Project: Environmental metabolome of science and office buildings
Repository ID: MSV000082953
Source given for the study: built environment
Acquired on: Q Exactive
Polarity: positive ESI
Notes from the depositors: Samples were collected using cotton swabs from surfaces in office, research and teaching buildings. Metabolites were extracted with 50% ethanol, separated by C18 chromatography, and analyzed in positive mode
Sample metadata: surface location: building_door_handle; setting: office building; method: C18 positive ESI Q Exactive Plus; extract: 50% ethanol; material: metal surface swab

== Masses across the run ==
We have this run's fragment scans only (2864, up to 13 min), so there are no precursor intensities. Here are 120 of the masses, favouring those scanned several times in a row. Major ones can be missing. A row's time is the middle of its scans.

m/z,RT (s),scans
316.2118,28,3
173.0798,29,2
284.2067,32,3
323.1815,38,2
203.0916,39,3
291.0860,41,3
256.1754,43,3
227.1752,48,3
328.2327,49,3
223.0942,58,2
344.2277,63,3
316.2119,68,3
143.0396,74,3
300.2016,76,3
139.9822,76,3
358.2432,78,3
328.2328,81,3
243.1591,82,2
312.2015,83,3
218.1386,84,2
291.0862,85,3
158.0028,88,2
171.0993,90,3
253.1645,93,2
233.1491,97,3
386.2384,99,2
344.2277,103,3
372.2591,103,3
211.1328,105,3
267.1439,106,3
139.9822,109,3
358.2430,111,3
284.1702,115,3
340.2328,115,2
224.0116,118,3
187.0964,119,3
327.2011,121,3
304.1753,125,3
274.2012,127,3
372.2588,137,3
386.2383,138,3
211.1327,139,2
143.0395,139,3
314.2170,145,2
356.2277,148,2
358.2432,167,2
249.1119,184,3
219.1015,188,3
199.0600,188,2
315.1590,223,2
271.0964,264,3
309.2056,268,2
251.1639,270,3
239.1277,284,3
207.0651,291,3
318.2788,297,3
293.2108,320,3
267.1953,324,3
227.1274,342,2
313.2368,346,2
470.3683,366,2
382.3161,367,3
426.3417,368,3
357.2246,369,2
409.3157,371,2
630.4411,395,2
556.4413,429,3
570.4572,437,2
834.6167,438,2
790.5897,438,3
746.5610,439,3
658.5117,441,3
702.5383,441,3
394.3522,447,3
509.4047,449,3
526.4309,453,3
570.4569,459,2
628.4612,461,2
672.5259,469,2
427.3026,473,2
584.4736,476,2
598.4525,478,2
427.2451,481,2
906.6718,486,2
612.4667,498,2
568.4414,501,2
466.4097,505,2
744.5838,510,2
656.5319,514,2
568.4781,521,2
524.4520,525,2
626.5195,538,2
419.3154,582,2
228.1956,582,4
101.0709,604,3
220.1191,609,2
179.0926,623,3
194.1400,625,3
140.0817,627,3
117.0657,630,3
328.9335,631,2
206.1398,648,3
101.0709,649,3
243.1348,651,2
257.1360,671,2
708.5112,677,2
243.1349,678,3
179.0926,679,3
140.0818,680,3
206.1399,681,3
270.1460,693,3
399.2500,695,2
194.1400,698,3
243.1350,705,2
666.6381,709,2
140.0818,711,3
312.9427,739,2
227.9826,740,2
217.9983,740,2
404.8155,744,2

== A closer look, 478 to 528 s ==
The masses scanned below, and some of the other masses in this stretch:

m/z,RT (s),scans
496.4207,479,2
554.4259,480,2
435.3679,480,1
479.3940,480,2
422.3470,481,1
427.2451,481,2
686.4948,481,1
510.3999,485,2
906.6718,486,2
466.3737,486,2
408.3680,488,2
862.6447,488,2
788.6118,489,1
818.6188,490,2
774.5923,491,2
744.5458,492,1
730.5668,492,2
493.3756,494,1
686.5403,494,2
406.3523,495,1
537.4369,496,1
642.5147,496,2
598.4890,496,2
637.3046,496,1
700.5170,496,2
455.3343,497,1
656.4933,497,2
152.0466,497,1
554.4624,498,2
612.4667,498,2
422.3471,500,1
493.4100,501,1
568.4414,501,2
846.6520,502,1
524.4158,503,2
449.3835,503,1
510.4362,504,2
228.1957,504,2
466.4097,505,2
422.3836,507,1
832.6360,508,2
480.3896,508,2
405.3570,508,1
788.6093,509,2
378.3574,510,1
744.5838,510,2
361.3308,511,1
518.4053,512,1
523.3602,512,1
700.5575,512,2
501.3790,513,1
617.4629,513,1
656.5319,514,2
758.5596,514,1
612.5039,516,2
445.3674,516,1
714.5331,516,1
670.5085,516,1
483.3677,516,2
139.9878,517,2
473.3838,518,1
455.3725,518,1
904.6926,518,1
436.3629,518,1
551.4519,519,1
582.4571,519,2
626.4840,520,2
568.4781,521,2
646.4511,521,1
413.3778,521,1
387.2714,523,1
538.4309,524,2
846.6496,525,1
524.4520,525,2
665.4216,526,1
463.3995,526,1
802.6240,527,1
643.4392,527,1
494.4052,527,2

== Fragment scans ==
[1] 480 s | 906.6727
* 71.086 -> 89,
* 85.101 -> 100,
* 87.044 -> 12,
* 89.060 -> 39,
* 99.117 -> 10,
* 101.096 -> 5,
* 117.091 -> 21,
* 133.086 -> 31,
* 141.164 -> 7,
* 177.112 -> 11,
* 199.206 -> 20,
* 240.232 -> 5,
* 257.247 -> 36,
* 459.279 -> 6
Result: C45H96NO16+; most likely C45H92O16 as [M+NH4]+. No structure assigned. Class: Organooxygen compounds.
Peak assignments:
m/z 71.086 C5H11+
m/z 85.101 C6H13+
m/z 87.044 C4H7O2+
m/z 89.060 C4H9O2+
m/z 99.117 C7H15+
m/z 101.096 C6H13O+
m/z 117.091 C6H13O2+
m/z 133.086 C6H13O3+
m/z 141.164 C10H21+
m/z 177.112 C8H17O4+
m/z 199.206 C13H27O+
m/z 240.232 C15H30NO+
m/z 257.247 C16H33O2+
m/z 459.279 C20H43O11+
Chance of each structure for C45H92O16 [M+NH4]+:
CCCCCCCCCCOCC(C)OCC(C)OCC(C)OCC(C)OCC(C)OCCOCCOCCOCCOCCOCCOCCOCCOCCOCCO (in silico) 0.16
not listed 0.84

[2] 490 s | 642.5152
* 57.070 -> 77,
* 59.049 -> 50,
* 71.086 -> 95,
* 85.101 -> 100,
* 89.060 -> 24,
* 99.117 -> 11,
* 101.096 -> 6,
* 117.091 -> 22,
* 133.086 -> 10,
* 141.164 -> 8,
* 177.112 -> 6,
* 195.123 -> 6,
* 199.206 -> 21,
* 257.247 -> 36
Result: C33H72NO10+; most likely C33H68O10 as [M+NH4]+. No structure assigned.
Peak assignments:
m/z 57.070 C4H9+
m/z 59.049 C3H7O+
m/z 71.086 C5H11+
m/z 85.101 C6H13+
m/z 89.060 C4H9O2+
m/z 99.117 C7H15+
m/z 101.096 C6H13O+
m/z 117.091 C6H13O2+
m/z 133.086 C6H13O3+
m/z 141.164 C10H21+
m/z 177.112 C8H17O4+
m/z 195.123 C8H19O5+
m/z 199.206 C13H27O+
m/z 257.247 C16H33O2+
Chance of each structure for C33H68O10 [M+NH4]+:
CCCCCCCCCCOCC(C)OCC(C)OCC(C)OCC(C)OCC(C)OCCOCCOCCOCCO (in silico) 0.21
not listed 0.79

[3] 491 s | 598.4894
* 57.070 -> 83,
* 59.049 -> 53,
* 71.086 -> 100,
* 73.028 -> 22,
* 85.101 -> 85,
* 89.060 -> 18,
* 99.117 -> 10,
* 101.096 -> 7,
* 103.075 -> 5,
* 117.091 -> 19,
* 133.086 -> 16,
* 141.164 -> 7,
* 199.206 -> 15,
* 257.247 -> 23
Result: C31H68NO9+; most likely C31H64O9 as [M+NH4]+. No structure assigned.
Peak assignments:
m/z 57.070 C4H9+
m/z 59.049 C3H7O+
m/z 71.086 C5H11+
m/z 73.028 C3H5O2+
m/z 85.101 C6H13+
m/z 99.117 C7H15+
m/z 101.096 C6H13O+
m/z 103.075 C5H11O2+
m/z 117.091 C6H13O2+
m/z 141.164 C10H21+
m/z 199.206 C13H27O+
m/z 257.247 C16H33O2+
Chance of each structure for C31H64O9 [M+NH4]+:
CCCCCCCCCCOCC(C)OCC(C)OCC(C)OCC(C)OCC(C)OCCOCCOCCO (in silico) 0.13
not listed 0.87

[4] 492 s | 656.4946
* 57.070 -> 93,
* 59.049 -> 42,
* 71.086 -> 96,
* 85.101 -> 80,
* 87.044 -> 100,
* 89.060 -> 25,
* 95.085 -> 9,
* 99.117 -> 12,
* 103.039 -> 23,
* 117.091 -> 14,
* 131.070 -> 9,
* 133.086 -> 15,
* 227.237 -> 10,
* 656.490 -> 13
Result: C33H70NO11+; most likely C33H66O11 as [M+NH4]+. No structure assigned.
Peak assignments:
m/z 57.070 C4H9+
m/z 59.049 C3H7O+
m/z 71.086 C5H11+
m/z 85.101 C6H13+
m/z 87.044 C4H7O2+
m/z 89.060 C4H9O2+
m/z 95.085 C7H11+
m/z 99.117 C7H15+
m/z 103.039 C4H7O3+
m/z 117.091 C6H13O2+
m/z 131.070 C6H11O3+
m/z 133.086 C6H13O3+
m/z 227.237 C15H31O+
m/z 656.490 C33H70NO11+ (precursor)

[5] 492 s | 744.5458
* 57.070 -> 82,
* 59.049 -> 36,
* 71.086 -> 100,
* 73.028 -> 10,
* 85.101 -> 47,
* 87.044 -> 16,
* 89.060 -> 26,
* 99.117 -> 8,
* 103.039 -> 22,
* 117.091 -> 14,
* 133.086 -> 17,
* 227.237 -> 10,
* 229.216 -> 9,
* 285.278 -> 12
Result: [M+NH4]+ of C37H74O13; a weak lead is CCCCCCCCCCCCCCCOCCOCCOCCOCCOCCOCCOCCOCCOCCOCCOCC(=O)O or something close to it. Class: Carboxylic acids and derivatives.
Peak assignments:
m/z 57.070 C4H9+
m/z 59.049 C3H7O+
m/z 71.086 C5H11+
m/z 73.028 C3H5O2+
m/z 85.101 C6H13+
m/z 87.044 C4H7O2+
m/z 89.060 C4H9O2+
m/z 99.117 C7H15+
m/z 103.039 C4H7O3+
m/z 117.091 C6H13O2+
m/z 133.086 C6H13O3+
m/z 227.237 C15H31O+
m/z 229.216 C14H29O2+
m/z 285.278 C18H37O2+

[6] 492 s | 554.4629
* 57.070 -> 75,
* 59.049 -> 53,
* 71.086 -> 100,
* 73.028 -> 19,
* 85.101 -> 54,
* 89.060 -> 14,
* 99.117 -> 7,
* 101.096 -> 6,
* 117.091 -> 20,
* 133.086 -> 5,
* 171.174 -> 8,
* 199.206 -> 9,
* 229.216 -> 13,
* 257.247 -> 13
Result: C29H64NO8+; most likely C29H60O8 as [M+NH4]+. No structure assigned.
Peak assignments:
m/z 57.070 C4H9+
m/z 59.049 C3H7O+
m/z 71.086 C5H11+
m/z 73.028 C3H5O2+
m/z 85.101 C6H13+
m/z 99.117 C7H15+
m/z 101.096 C6H13O+
m/z 117.091 C6H13O2+
m/z 171.174 C11H23O+
m/z 199.206 C13H27O+
m/z 229.216 C14H29O2+
m/z 257.247 C16H33O2+
Chance of each structure for C29H60O8 [M+NH4]+:
CCCCCCCCCCOCC(C)OCC(C)OCC(C)OCC(C)OCC(C)OCCOCCO (in silico) 0.22
not listed 0.78

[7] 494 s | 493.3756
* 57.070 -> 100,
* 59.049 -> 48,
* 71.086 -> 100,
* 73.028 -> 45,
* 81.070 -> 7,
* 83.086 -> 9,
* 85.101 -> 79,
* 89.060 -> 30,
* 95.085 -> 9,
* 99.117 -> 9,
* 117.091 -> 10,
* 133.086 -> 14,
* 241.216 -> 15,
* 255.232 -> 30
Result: By mass alone: 133.086 C6H13O3+, 117.091 C6H13O2+, 99.117 C7H15+, 95.085 C7H11+, 89.060 C4H9O2+, 85.101 C6H13+, 83.086 C6H11+, 81.070 C6H9+, 73.028 C3H5O2+, 71.086 C5H11+, 59.049 C3H7O+, 57.070 C4H9+. Possible markers: 89.060 (polyethylene glycol unit).

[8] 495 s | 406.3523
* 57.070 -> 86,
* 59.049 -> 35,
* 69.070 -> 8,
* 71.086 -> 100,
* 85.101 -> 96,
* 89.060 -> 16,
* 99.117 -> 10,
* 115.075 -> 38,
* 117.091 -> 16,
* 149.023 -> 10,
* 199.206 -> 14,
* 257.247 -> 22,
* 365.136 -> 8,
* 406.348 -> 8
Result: C22H48NO5+; most likely C22H44O5 as [M+NH4]+. No structure assigned.
Peak assignments:
m/z 57.070 C4H9+
m/z 59.049 C3H7O+
m/z 69.070 C5H9+
m/z 71.086 C5H11+
m/z 85.101 C6H13+
m/z 99.117 C7H15+
m/z 115.075 C6H11O2+
m/z 117.091 C6H13O2+
m/z 199.206 C13H27O+
m/z 257.247 C16H33O2+ (C6H15NO3 lost)
m/z 406.348 C22H48NO5+ (precursor)

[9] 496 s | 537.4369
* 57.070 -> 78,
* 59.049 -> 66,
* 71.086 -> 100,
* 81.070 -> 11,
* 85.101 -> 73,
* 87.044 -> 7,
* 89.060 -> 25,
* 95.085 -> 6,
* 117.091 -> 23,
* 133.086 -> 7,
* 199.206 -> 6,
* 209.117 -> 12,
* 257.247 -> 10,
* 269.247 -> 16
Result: Appears at about the same time as scan 6, and the two masses fit one molecule, C29H60O8, as [M+NH4]+ there and [M+H]+ here. So this ion is probably C29H61O8+.
Peak assignments:
m/z 57.070 C4H9+
m/z 59.049 C3H7O+
m/z 71.086 C5H11+
m/z 81.070 C6H9+
m/z 85.101 C6H13+
m/z 87.044 C4H7O2+
m/z 95.085 C7H11+
m/z 117.091 C6H13O2+
m/z 199.206 C13H27O+
m/z 209.117 C12H17O3+
m/z 257.247 C16H33O2+
m/z 269.247 C17H33O2+

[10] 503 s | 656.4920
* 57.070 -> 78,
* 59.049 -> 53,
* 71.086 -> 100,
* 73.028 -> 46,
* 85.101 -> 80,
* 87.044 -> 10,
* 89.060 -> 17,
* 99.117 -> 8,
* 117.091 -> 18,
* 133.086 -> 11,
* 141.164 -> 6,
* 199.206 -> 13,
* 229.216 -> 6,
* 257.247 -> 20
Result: C33H70NO11+; most likely C33H66O11 as [M+NH4]+. No structure assigned.
Peak assignments:
m/z 57.070 C4H9+
m/z 59.049 C3H7O+
m/z 71.086 C5H11+
m/z 73.028 C3H5O2+
m/z 85.101 C6H13+
m/z 87.044 C4H7O2+
m/z 89.060 C4H9O2+
m/z 99.117 C7H15+
m/z 117.091 C6H13O2+
m/z 133.086 C6H13O3+
m/z 141.164 C10H21+
m/z 199.206 C13H27O+
m/z 229.216 C14H29O2+
m/z 257.247 C16H33O2+

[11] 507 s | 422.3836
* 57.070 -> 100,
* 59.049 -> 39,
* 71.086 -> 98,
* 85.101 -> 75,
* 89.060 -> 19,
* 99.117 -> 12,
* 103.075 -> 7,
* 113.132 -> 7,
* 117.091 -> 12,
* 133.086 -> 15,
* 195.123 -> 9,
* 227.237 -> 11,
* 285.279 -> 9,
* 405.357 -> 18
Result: C23H52NO5+; most likely C23H48O5 as [M+NH4]+. No structure assigned.
Peak assignments:
m/z 57.070 C4H9+
m/z 59.049 C3H7O+
m/z 71.086 C5H11+
m/z 85.101 C6H13+
m/z 99.117 C7H15+
m/z 103.075 C5H11O2+
m/z 113.132 C8H17+
m/z 117.091 C6H13O2+
m/z 195.123 C8H19O5+
m/z 227.237 C15H31O+
m/z 405.357 C23H49O5+ (NH3 lost)
Chance of each structure for C23H48O5 [M+NH4]+:
CCCCCCCCCCCCOCC(C)OCC(C)OCC(C)OCCO (in silico) 0.14
CCCCCCCCCCCCOCC(C)OCC(C)OCCOCC(C)O (in silico) 0.03
not listed 0.83

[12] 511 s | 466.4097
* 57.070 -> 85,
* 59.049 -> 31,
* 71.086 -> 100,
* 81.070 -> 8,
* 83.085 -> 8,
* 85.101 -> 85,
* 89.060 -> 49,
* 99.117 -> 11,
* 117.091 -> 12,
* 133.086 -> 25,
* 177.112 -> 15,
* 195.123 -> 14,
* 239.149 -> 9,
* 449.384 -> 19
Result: [M+NH4]+ of C25H52O6; a weak lead is CCCCCCCCCCCCCCCOCCOCCOCCOCCOCCO or something close to it. Class: Organooxygen compounds.
Peak assignments:
m/z 57.070 C4H9+
m/z 59.049 C3H7O+
m/z 71.086 C5H11+
m/z 81.070 C6H9+
m/z 83.085 C6H11+
m/z 85.101 C6H13+
m/z 99.117 C7H15+
m/z 117.091 C6H13O2+
m/z 195.123 C8H19O5+
m/z 239.149 C10H23O6+
m/z 449.384 C25H53O6+ (NH3 lost)
Chance of each structure for C25H52O6 [M+NH4]+:
CCCCCCCCCCCCCCCOCCOCCOCCOCCOCCO 0.13
CCCCCCCCCCCCCOCC(C)OCC(C)OCCOCCOCCO 0.05
not listed 0.82

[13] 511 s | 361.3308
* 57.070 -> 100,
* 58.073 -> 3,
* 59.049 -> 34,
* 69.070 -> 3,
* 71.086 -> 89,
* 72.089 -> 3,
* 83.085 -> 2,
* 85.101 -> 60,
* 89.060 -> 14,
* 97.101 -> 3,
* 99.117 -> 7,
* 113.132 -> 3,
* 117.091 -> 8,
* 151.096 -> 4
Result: [M+H]+ of C21H44O4; a weak lead is 1-[1-(1-dodecoxypropan-2-yloxy)propan-2-yloxy]propan-2-ol, CCCCCCCCCCCCOCC(C)OCC(C)OCC(C)O or something close to it. Class: Organooxygen compounds.
Peak assignments:
m/z 57.070 C4H9+
m/z 59.049 C3H7O+
m/z 71.086 C5H11+
m/z 85.101 C6H13+
m/z 99.117 C7H15+
m/z 117.091 C6H13O2+
m/z 151.096 C6H15O4+

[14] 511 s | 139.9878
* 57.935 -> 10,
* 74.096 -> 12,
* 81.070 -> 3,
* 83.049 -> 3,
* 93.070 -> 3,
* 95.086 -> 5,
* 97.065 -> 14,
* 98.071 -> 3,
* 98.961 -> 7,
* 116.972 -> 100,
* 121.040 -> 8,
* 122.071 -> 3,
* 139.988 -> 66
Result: Likely inorganic or metal-containing ion. A better scan would help confirm this.

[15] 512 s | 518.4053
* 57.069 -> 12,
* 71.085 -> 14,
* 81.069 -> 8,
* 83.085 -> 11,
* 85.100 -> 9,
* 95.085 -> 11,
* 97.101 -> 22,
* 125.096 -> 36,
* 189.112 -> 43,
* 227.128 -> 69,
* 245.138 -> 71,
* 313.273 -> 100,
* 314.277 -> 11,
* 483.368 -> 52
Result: Tentative composition C28H56NO7+.
Peak assignments:
m/z 57.069 C4H9+
m/z 71.085 C5H11+
m/z 81.069 C6H9+
m/z 83.085 C6H11+
m/z 85.100 C6H13+
m/z 95.085 C7H11+
m/z 97.101 C7H13+
m/z 125.096 C8H13O+
m/z 189.112 C9H17O4+
m/z 227.128 C12H19O4+
m/z 245.138 C12H21O5+
m/z 313.273 C19H37O3+
m/z 483.368 C28H51O6+ (H2O + NH3 lost)

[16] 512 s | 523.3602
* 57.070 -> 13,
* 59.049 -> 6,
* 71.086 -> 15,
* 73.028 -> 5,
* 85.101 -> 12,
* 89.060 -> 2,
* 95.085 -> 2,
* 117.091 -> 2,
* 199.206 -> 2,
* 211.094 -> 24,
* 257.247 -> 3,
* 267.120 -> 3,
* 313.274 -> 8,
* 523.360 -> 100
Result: Tentative composition C28H52NaO7+.
Peak assignments:
m/z 57.070 C4H9+
m/z 59.049 C3H7O+
m/z 71.086 C5H11+
m/z 73.028 C3H5O2+
m/z 85.101 C6H13+
m/z 95.085 C7H11+
m/z 117.091 C6H13O2+
m/z 199.206 C13H27O+
m/z 211.094 C9H16NaO4+
m/z 257.247 C16H33O2+
m/z 267.120 C12H20NaO5+
m/z 313.274 C19H37O3+
m/z 523.360 C28H52NaO7+ (precursor)

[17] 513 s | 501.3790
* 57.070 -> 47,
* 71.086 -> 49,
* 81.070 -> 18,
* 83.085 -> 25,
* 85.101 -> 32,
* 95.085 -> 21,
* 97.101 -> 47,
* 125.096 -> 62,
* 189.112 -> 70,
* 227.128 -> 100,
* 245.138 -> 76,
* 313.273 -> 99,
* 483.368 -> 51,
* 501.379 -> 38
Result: Tentative composition C28H53O7+.
Peak assignments:
m/z 57.070 C4H9+
m/z 71.086 C5H11+
m/z 81.070 C6H9+
m/z 83.085 C6H11+
m/z 85.101 C6H13+
m/z 95.085 C7H11+
m/z 97.101 C7H13+
m/z 125.096 C8H13O+
m/z 189.112 C9H17O4+
m/z 227.128 C12H19O4+
m/z 245.138 C12H21O5+
m/z 313.273 C19H37O3+ (C9H16O4 lost)
m/z 483.368 C28H51O6+ (H2O lost)
m/z 501.379 C28H53O7+ (precursor)

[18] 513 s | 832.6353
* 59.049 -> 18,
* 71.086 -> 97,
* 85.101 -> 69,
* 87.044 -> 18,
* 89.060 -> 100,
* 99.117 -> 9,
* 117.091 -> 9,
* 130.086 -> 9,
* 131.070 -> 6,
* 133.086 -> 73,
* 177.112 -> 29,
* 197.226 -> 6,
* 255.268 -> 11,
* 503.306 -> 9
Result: [M+NH4]+ of C42H86O14; a weak lead is CCCCCCCCCCCCCCCCOCCOCCOCCOCCOCCOCCOCCOCCOCCOCCOCCOCCOCCO or something close to it. Class: Organooxygen compounds.
Peak assignments:
m/z 59.049 C3H7O+
m/z 71.086 C5H11+
m/z 85.101 C6H13+
m/z 87.044 C4H7O2+
m/z 89.060 C4H9O2+
m/z 99.117 C7H15+
m/z 117.091 C6H13O2+
m/z 131.070 C6H11O3+
m/z 133.086 C6H13O3+
m/z 177.112 C8H17O4+
m/z 197.226 C14H29+
m/z 255.268 C17H35O+
m/z 503.306 C22H47O12+

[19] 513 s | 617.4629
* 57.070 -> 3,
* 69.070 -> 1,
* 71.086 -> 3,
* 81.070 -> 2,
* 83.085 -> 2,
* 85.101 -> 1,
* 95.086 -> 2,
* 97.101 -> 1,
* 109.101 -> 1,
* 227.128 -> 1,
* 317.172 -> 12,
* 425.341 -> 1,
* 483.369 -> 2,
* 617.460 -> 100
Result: By mass alone: 109.101 C8H13+, 97.101 C7H13+, 95.086 C7H11+, 85.101 C6H13+, 83.085 C6H11+, 81.070 C6H9+, 71.086 C5H11+, 69.070 C5H9+, 57.070 C4H9+.

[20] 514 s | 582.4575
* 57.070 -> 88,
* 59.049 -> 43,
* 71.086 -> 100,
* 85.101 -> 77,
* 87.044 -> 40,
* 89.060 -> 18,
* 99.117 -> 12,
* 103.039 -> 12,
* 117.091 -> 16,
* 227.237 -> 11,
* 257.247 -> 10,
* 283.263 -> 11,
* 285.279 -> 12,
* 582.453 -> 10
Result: C30H64NO9+; most likely C30H60O9 as [M+NH4]+. No structure assigned.
Peak assignments:
m/z 57.070 C4H9+
m/z 59.049 C3H7O+
m/z 71.086 C5H11+
m/z 85.101 C6H13+
m/z 87.044 C4H7O2+
m/z 89.060 C4H9O2+
m/z 99.117 C7H15+
m/z 103.039 C4H7O3+
m/z 117.091 C6H13O2+
m/z 227.237 C15H31O+
m/z 257.247 C16H33O2+
m/z 283.263 C18H35O2+
m/z 285.279 C18H37O2+
m/z 582.453 C30H64NO9+ (precursor)

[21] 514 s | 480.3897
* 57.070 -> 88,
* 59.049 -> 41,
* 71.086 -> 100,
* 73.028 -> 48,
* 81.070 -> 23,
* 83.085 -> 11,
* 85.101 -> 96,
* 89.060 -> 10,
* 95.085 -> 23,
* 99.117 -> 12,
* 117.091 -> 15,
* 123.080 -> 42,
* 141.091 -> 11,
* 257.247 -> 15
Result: C25H54NO7+; most likely C25H50O7 as [M+NH4]+. No structure assigned. Class: Carboxylic acids and derivatives. A better scan would help confirm this.
Peak assignments:
m/z 57.070 C4H9+
m/z 59.049 C3H7O+
m/z 71.086 C5H11+
m/z 73.028 C3H5O2+
m/z 81.070 C6H9+
m/z 83.085 C6H11+
m/z 85.101 C6H13+
m/z 95.085 C7H11+
m/z 99.117 C7H15+
m/z 117.091 C6H13O2+
m/z 123.080 C8H11O+
m/z 141.091 C8H13O2+
m/z 257.247 C16H33O2+
Chance of each structure for C25H50O7 [M+NH4]+:
CCCCCCCCCCCCCCOCCOCCOCCOCCOCCOC=O (in silico) 0.09
CCCCCCCCCCCCCOCCOCCOCCOCCOCCOC(C)=O 0.04
not listed 0.87

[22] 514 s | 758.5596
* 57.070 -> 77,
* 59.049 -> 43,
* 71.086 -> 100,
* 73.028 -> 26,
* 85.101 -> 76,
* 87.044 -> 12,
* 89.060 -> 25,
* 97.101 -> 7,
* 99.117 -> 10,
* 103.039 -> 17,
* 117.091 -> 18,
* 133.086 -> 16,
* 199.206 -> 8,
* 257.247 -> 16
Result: [M+NH4]+ of C38H76O13; a weak lead is CCCCCCCCCCCCCCCCOCCOCCOCCOCCOCCOCCOCCOCCOCCOCCOCC(=O)O or something close to it. A better scan would help confirm this.
Peak assignments:
m/z 57.070 C4H9+
m/z 59.049 C3H7O+
m/z 71.086 C5H11+
m/z 73.028 C3H5O2+
m/z 85.101 C6H13+
m/z 87.044 C4H7O2+
m/z 89.060 C4H9O2+
m/z 97.101 C7H13+
m/z 99.117 C7H15+
m/z 103.039 C4H7O3+
m/z 117.091 C6H13O2+
m/z 133.086 C6H13O3+
m/z 199.206 C13H27O+
m/z 257.247 C16H33O2+

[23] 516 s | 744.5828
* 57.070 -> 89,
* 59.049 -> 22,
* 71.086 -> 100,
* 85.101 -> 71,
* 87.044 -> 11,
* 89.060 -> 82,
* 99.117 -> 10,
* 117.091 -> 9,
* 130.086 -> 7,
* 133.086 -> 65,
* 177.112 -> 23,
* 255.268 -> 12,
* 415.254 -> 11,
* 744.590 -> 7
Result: C38H82NO12+; most likely C38H78O12 as [M+NH4]+. No structure assigned. Class: Organooxygen compounds.
Peak assignments:
m/z 57.070 C4H9+
m/z 59.049 C3H7O+
m/z 71.086 C5H11+
m/z 85.101 C6H13+
m/z 87.044 C4H7O2+
m/z 89.060 C4H9O2+
m/z 99.117 C7H15+
m/z 117.091 C6H13O2+
m/z 133.086 C6H13O3+
m/z 177.112 C8H17O4+
m/z 255.268 C17H35O+
m/z 415.254 C18H39O10+
m/z 744.590 C38H82NO12+ (precursor)
Chance of each structure for C38H78O12 [M+NH4]+:
CCCCCCCCCCCCOCC(C)OCC(C)OCC(C)OCC(C)OCCOCCOCCOCCOCCOCCOCCO (in silico) 0.15
not listed 0.85

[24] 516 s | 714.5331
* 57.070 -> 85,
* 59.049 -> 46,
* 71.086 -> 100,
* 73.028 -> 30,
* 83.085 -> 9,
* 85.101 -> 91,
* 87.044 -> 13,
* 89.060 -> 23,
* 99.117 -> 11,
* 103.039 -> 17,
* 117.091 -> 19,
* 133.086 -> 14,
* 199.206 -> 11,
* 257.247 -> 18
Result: C36H76NO12+; most likely C36H72O12 as [M+NH4]+. No structure assigned. A better scan would help confirm this.
Peak assignments:
m/z 57.070 C4H9+
m/z 59.049 C3H7O+
m/z 71.086 C5H11+
m/z 73.028 C3H5O2+
m/z 83.085 C6H11+
m/z 85.101 C6H13+
m/z 87.044 C4H7O2+
m/z 89.060 C4H9O2+
m/z 99.117 C7H15+
m/z 103.039 C4H7O3+
m/z 117.091 C6H13O2+
m/z 133.086 C6H13O3+
m/z 199.206 C13H27O+
m/z 257.247 C16H33O2+
Chance of each structure for C36H72O12 [M+NH4]+:
CCCCCCCCCCCCCCCCOCCOCCOCCOCCOCCOCCOCCOCCOCCOCC(=O)O 0.37
not listed 0.63

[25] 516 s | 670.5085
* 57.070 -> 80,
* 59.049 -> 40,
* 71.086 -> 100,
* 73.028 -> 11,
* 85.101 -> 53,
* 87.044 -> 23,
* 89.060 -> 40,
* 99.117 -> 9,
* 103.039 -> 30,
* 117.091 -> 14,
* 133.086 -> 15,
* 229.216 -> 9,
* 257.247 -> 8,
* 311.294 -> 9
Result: Tentative composition C34H72NO11+. A better scan would help confirm this.
Peak assignments:
m/z 57.070 C4H9+
m/z 59.049 C3H7O+
m/z 71.086 C5H11+
m/z 73.028 C3H5O2+
m/z 85.101 C6H13+
m/z 87.044 C4H7O2+
m/z 89.060 C4H9O2+
m/z 99.117 C7H15+
m/z 103.039 C4H7O3+
m/z 117.091 C6H13O2+
m/z 133.086 C6H13O3+
m/z 229.216 C14H29O2+
m/z 257.247 C16H33O2+
m/z 311.294 C20H39O2+

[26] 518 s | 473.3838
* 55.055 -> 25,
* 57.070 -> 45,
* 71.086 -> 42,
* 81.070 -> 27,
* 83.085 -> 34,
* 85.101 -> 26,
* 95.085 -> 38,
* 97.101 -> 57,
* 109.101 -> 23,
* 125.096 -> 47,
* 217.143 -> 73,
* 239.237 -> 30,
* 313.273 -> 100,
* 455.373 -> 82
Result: Tentative composition C27H53O6+.
Peak assignments:
m/z 55.055 C4H7+
m/z 57.070 C4H9+
m/z 71.086 C5H11+
m/z 81.070 C6H9+
m/z 83.085 C6H11+
m/z 85.101 C6H13+
m/z 95.085 C7H11+
m/z 97.101 C7H13+
m/z 109.101 C8H13+
m/z 125.096 C8H13O+
m/z 217.143 C11H21O4+
m/z 239.237 C16H31O+
m/z 313.273 C19H37O3+ (C8H16O3 lost)
m/z 455.373 C27H51O5+ (H2O lost)

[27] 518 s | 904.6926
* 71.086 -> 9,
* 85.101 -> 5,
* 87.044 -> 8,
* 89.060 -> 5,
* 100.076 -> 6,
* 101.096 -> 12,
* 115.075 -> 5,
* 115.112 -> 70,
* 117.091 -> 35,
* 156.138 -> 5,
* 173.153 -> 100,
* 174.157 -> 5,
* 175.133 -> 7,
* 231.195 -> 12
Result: Tentative composition C46H98NO15+. Class: Organooxygen compounds.
Peak assignments:
m/z 71.086 C5H11+
m/z 85.101 C6H13+
m/z 87.044 C4H7O2+
m/z 89.060 C4H9O2+
m/z 101.096 C6H13O+
m/z 115.075 C6H11O2+
m/z 115.112 C7H15O+
m/z 117.091 C6H13O2+
m/z 156.138 C9H18NO+
m/z 173.153 C10H21O2+
m/z 175.133 C9H19O3+
m/z 231.195 C13H27O3+
Chance of each structure for C46H94O15 [M+NH4]+:
CCCCOCC(C)OCC(C)OCC(C)OCC(C)OCC(C)OCC(C)OCC(C)OCC(C)OCC(C)OCC(C)OCC(C)OCC(C)OCC(C)OCC(C)O 0.43
CCCCOC(C)COC(C)COC(C)COC(C)COC(C)COC(C)COC(C)COC(C)COC(C)COC(C)COC(C)COC(C)COC(C)COC(C)CO 0.09
not listed 0.48

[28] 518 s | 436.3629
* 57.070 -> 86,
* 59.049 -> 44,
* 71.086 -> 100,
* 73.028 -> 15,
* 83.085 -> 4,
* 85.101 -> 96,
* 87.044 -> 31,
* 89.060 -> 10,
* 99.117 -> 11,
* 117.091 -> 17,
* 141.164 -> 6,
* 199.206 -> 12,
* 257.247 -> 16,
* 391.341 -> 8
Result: C23H50NO6+; most likely C23H46O6 as [M+NH4]+. No structure assigned.
Peak assignments:
m/z 57.070 C4H9+
m/z 59.049 C3H7O+
m/z 71.086 C5H11+
m/z 73.028 C3H5O2+
m/z 83.085 C6H11+
m/z 85.101 C6H13+
m/z 87.044 C4H7O2+
m/z 99.117 C7H15+
m/z 117.091 C6H13O2+
m/z 141.164 C10H21+
m/z 199.206 C13H27O+
m/z 257.247 C16H33O2+ (C7H17NO4 lost)
m/z 391.341 C22H47O5+ (CH3NO lost)

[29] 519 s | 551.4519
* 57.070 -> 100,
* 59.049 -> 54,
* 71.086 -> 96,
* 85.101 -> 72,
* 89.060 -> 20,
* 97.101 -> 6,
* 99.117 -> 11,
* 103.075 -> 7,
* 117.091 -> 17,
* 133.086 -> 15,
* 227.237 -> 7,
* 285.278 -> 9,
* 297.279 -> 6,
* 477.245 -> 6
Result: Tentative composition C30H63O8+. Class: Organooxygen compounds. A better scan would help confirm this.
Peak assignments:
m/z 57.070 C4H9+
m/z 59.049 C3H7O+
m/z 71.086 C5H11+
m/z 85.101 C6H13+
m/z 97.101 C7H13+
m/z 99.117 C7H15+
m/z 103.075 C5H11O2+
m/z 117.091 C6H13O2+
m/z 227.237 C15H31O+
m/z 285.278 C18H37O2+
m/z 297.279 C19H37O2+
Chance of each structure for C30H62O8 [M+H]+:
CCCCCCCCCCCCCOCC(C)OCC(C)OCC(C)OCCOCCOCCOCCO 0.15
CCCCCCCCCCCCOCC(C)OCC(C)OCC(C)OCC(C)OCCOCCOCCO 0.09
CCCCCCCCCCCCCCOCC(C)OCC(C)OCCOCCOCCOCCOCCO 0.06
CCCCCCCCCCCCCCCOCC(C)OCCOCCOCCOCCOCCOCCO 0.03
CCCCCCCCCCCCCCCCOCCOCCOCCOCCOCCOCCOCCO 0.03
not listed 0.64

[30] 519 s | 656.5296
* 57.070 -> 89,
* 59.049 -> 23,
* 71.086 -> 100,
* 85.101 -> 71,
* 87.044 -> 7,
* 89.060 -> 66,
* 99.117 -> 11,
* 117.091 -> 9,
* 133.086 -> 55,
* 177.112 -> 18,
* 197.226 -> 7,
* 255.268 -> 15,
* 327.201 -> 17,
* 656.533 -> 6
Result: Level 3: related to the [M+NH4]+ ion of Polidocanol, CCCCCCCCCCCCOCCOCCOCCOCCOCCOCCOCCOCCOCCO, with +C4H8 (+56.0626 Da). That gives C34H70O10 ([M+NH4]+). The link is tentative.
Peak assignments:
m/z 57.070 C4H9+
m/z 71.086 C5H11+
m/z 85.101 C6H13+
m/z 87.044 C4H7O2+
m/z 99.117 C7H15+
m/z 117.091 C6H13O2+
m/z 327.201 C14H31O8+
m/z 656.533 C34H74NO10+ (precursor)

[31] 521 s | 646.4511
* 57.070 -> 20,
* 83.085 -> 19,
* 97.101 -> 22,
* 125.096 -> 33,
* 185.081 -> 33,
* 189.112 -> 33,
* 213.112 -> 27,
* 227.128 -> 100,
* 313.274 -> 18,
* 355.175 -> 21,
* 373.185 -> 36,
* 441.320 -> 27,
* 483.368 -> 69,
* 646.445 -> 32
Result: Tentative composition C34H64NO10+.
Peak assignments:
m/z 57.070 C4H9+
m/z 83.085 C6H11+
m/z 97.101 C7H13+
m/z 125.096 C8H13O+
m/z 185.081 C9H13O4+
m/z 189.112 C9H17O4+
m/z 213.112 C11H17O4+
m/z 227.128 C12H19O4+
m/z 313.274 C19H37O3+
m/z 355.175 C18H27O7+
m/z 373.185 C18H29O8+
m/z 441.320 C25H45O6+
m/z 483.368 C28H51O6+ (C6H13NO4 lost)
m/z 646.445 C34H64NO10+ (precursor)

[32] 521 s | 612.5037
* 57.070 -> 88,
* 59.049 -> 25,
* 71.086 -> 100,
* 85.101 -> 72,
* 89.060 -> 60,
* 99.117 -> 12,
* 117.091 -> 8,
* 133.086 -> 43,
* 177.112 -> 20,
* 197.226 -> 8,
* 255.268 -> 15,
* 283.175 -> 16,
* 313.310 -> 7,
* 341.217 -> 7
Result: [M+NH4]+ of C32H66O9; a weak lead is CCCCCCCCCCCCOCC(C)OCC(C)OCC(C)OCC(C)OCCOCCOCCOCCO or something close to it. Class: Organooxygen compounds.
Peak assignments:
m/z 57.070 C4H9+
m/z 59.049 C3H7O+
m/z 71.086 C5H11+
m/z 85.101 C6H13+
m/z 99.117 C7H15+
m/z 117.091 C6H13O2+
m/z 197.226 C14H29+
m/z 255.268 C17H35O+
m/z 283.175 C12H27O7+
m/z 313.310 C20H41O2+
m/z 341.217 C15H33O8+

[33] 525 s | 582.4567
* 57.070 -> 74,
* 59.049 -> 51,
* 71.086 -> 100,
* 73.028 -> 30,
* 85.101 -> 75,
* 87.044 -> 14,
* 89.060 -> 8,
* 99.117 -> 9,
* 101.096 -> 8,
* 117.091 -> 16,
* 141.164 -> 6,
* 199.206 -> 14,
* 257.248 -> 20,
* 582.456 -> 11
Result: C30H64NO9+; most likely C30H60O9 as [M+NH4]+. No structure assigned.
Peak assignments:
m/z 57.070 C4H9+
m/z 59.049 C3H7O+
m/z 71.086 C5H11+
m/z 73.028 C3H5O2+
m/z 85.101 C6H13+
m/z 87.044 C4H7O2+
m/z 89.060 C4H9O2+
m/z 99.117 C7H15+
m/z 101.096 C6H13O+
m/z 117.091 C6H13O2+
m/z 141.164 C10H21+
m/z 199.206 C13H27O+
m/z 257.248 C16H33O2+
m/z 582.456 C30H64NO9+ (precursor)

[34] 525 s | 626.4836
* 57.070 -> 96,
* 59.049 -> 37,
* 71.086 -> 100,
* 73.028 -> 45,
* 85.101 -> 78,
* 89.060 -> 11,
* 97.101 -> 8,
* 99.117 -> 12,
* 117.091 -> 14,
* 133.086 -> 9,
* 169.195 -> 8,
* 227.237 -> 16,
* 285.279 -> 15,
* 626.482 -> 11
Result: C32H68NO10+; most likely C32H64O10 as [M+NH4]+. No structure assigned.
Peak assignments:
m/z 57.070 C4H9+
m/z 59.049 C3H7O+
m/z 71.086 C5H11+
m/z 73.028 C3H5O2+
m/z 85.101 C6H13+
m/z 89.060 C4H9O2+
m/z 97.101 C7H13+
m/z 99.117 C7H15+
m/z 117.091 C6H13O2+
m/z 133.086 C6H13O3+
m/z 169.195 C12H25+
m/z 227.237 C15H31O+
m/z 285.279 C18H37O2+
m/z 626.482 C32H68NO10+ (precursor)

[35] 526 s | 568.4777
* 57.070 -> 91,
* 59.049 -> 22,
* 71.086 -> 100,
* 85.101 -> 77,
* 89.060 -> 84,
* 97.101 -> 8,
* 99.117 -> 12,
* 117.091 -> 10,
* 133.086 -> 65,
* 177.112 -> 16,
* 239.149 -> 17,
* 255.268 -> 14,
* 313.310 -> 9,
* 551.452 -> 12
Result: C30H66NO8+; most likely C30H62O8 as [M+NH4]+. No structure assigned. Class: Organooxygen compounds.
Peak assignments:
m/z 57.070 C4H9+
m/z 59.049 C3H7O+
m/z 71.086 C5H11+
m/z 85.101 C6H13+
m/z 97.101 C7H13+
m/z 99.117 C7H15+
m/z 117.091 C6H13O2+
m/z 239.149 C10H23O6+
m/z 255.268 C17H35O+
m/z 551.452 C30H63O8+ (NH3 lost)
Chance of each structure for C30H62O8 [M+NH4]+:
CCCCCCCCCCCCCOCC(C)OCC(C)OCC(C)OCCOCCOCCOCCO 0.20
CCCCCCCCCCCCCOCCOCCOCCOCCOCCOCCOCCOC(C)C 0.05
not listed 0.75

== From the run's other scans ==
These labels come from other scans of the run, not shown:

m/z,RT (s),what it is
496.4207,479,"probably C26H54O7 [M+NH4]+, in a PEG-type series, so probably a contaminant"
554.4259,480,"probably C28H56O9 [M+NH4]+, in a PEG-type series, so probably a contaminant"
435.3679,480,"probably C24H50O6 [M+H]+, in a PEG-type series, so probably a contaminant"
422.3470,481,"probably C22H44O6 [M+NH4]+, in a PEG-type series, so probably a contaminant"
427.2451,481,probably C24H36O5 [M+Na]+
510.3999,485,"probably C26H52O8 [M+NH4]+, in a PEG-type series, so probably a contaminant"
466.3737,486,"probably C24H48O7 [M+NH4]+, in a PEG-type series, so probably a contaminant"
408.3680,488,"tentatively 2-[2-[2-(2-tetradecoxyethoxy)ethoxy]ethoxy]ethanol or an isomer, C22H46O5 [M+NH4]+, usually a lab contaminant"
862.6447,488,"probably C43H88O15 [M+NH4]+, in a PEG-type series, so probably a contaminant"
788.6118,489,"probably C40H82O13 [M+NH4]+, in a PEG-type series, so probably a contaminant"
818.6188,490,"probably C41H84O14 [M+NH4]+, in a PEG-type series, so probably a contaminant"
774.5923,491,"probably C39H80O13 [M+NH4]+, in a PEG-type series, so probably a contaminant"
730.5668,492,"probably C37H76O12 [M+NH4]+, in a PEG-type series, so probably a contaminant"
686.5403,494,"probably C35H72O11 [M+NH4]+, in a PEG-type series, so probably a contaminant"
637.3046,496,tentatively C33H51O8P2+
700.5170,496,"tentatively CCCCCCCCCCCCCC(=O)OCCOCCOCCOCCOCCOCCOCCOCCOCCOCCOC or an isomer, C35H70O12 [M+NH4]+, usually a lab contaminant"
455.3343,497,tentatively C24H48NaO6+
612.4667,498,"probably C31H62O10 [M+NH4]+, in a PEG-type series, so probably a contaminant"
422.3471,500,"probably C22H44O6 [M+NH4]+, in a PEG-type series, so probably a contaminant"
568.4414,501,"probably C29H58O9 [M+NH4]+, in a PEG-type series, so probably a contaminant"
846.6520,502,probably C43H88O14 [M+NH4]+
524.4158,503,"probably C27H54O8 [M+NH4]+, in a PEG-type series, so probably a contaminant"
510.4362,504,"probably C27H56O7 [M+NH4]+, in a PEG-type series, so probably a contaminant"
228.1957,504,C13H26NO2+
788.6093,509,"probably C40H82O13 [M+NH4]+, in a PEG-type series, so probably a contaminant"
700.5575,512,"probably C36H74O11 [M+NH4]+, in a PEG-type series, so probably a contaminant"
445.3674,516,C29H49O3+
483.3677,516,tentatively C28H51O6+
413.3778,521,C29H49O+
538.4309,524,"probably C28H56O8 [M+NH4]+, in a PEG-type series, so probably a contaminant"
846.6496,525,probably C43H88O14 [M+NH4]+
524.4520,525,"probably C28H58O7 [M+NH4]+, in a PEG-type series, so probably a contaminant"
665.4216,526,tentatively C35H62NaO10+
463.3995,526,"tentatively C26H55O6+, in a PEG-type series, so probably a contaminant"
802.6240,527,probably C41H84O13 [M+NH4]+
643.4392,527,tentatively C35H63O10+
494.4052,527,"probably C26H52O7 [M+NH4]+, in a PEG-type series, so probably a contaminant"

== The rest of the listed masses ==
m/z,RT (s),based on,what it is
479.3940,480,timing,"probably [M+H]+ of the molecule that gives 496.4207 (C26H54O7), in a PEG-type series, so probably a contaminant"
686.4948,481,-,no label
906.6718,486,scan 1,"probably C45H92O16 [M+NH4]+, in a PEG-type series, so probably a contaminant"
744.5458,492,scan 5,"tentatively CCCCCCCCCCCCCCCOCCOCCOCCOCCOCCOCCOCCOCCOCCOCCOCC(=O)O or an isomer, C37H74O13 [M+NH4]+, usually a lab contaminant"
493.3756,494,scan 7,no label
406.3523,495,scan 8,probably C22H44O5 [M+NH4]+
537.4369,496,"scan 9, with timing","probably [M+H]+ of the molecule that gives 554.4624 (C29H60O8), in a PEG-type series, so probably a contaminant"
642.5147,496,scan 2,"probably C33H68O10 [M+NH4]+, in a PEG-type series, so probably a contaminant"
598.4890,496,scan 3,"probably C31H64O9 [M+NH4]+, in a PEG-type series, so probably a contaminant"
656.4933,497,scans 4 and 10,"probably C33H66O11 [M+NH4]+, in a PEG-type series, so probably a contaminant"
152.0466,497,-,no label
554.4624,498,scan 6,"probably C29H60O8 [M+NH4]+, in a PEG-type series, so probably a contaminant"
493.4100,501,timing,"probably [M+H]+ of the molecule that gives 510.4362 (C27H56O7), in a PEG-type series, so probably a contaminant"
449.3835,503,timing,"probably [M+H]+ of the molecule that gives 466.4097 (tentatively CCCCCCCCCCCCCCCOCCOCCOCCOCCOCCO or an isomer), usually a lab contaminant"
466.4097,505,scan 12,"tentatively CCCCCCCCCCCCCCCOCCOCCOCCOCCOCCO or an isomer, C25H52O6 [M+NH4]+, usually a lab contaminant"
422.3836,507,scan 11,"probably C23H48O5 [M+NH4]+, in a PEG-type series, so probably a contaminant"
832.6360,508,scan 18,"tentatively CCCCCCCCCCCCCCCCOCCOCCOCCOCCOCCOCCOCCOCCOCCOCCOCCOCCOCCO or an isomer, C42H86O14 [M+NH4]+, usually a lab contaminant"
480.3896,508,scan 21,"probably C25H50O7 [M+NH4]+, in a PEG-type series, so probably a contaminant"
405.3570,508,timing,"probably [M+H]+ of the molecule that gives 422.3836 (C23H48O5), in a PEG-type series, so probably a contaminant"
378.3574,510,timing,"probably [M+NH4]+ of the molecule that gives 361.3308 (C21H44O4), usually a lab contaminant"
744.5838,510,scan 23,"probably C38H78O12 [M+NH4]+, in a PEG-type series, so probably a contaminant"
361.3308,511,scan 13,"tentatively 1-[1-(1-dodecoxypropan-2-yloxy)propan-2-yloxy]propan-2-ol or an isomer, C21H44O4 [M+H]+, usually a lab contaminant"
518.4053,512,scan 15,tentatively C28H56NO7+
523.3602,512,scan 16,tentatively C28H52NaO7+
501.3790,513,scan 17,tentatively C28H53O7+
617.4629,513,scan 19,no label
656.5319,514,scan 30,"probably C34H70O10 [M+NH4]+, in a PEG-type series, so probably a contaminant"
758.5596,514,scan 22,"tentatively CCCCCCCCCCCCCCCCOCCOCCOCCOCCOCCOCCOCCOCCOCCOCCOCC(=O)O or an isomer, C38H76O13 [M+NH4]+, usually a lab contaminant"
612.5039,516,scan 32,"tentatively CCCCCCCCCCCCOCC(C)OCC(C)OCC(C)OCC(C)OCCOCCOCCOCCO or an isomer, C32H66O9 [M+NH4]+, usually a lab contaminant"
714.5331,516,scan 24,probably C36H72O12 [M+NH4]+
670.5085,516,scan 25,"tentatively C34H72NO11+, in a PEG-type series, so probably a contaminant"
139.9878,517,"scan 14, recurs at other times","probably an inorganic or metal-containing ion (perhaps background, or a peak's tail)"
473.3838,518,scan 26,tentatively C27H53O6+
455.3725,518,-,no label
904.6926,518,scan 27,tentatively C46H98NO15+
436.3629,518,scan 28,"probably C23H46O6 [M+NH4]+, in a PEG-type series, so probably a contaminant"
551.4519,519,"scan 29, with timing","probably [M+H]+ of the molecule that gives 568.4781 (C30H62O8), in a PEG-type series, so probably a contaminant"
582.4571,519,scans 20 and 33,"probably C30H60O9 [M+NH4]+, in a PEG-type series, so probably a contaminant"
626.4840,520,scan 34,"probably C32H64O10 [M+NH4]+, in a PEG-type series, so probably a contaminant"
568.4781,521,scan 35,"probably C30H62O8 [M+NH4]+, in a PEG-type series, so probably a contaminant"
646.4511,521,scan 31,tentatively C34H64NO10+
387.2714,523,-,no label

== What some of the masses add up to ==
- At 479 s, 2 masses probably come from one molecule, C26H54O7, in a PEG-type series, so probably a contaminant: 496.4207 [M+NH4]+ and 479.3940 [M+H]+.
- At 498 s, 2 masses probably come from one molecule, C29H60O8, in a PEG-type series, so probably a contaminant: 554.4624 [M+NH4]+ and 537.4369 [M+H]+.
- At 504 s, 2 masses probably come from one molecule, C27H56O7, in a PEG-type series, so probably a contaminant: 510.4362 [M+NH4]+ and 493.4100 [M+H]+.
- At 505 s, 2 masses probably come from one molecule, tentatively CCCCCCCCCCCCCCCOCCOCCOCCOCCOCCO or an isomer (C25H52O6), usually a lab contaminant: 466.4097 [M+NH4]+ and 449.3835 [M+H]+.
- At 507 s, 2 masses probably come from one molecule, C23H48O5, in a PEG-type series, so probably a contaminant: 422.3836 [M+NH4]+ and 405.3570 [M+H]+.
- At 511 s, 2 masses probably come from one molecule, tentatively 1-[1-(1-dodecoxypropan-2-yloxy)propan-2-yloxy]propan-2-ol or an isomer (C21H44O4), usually a lab contaminant: 361.3308 [M+H]+ and 378.3574 [M+NH4]+.
- At 521 s, 2 masses probably come from one molecule, C30H62O8, in a PEG-type series, so probably a contaminant: 568.4781 [M+NH4]+ and 551.4519 [M+H]+.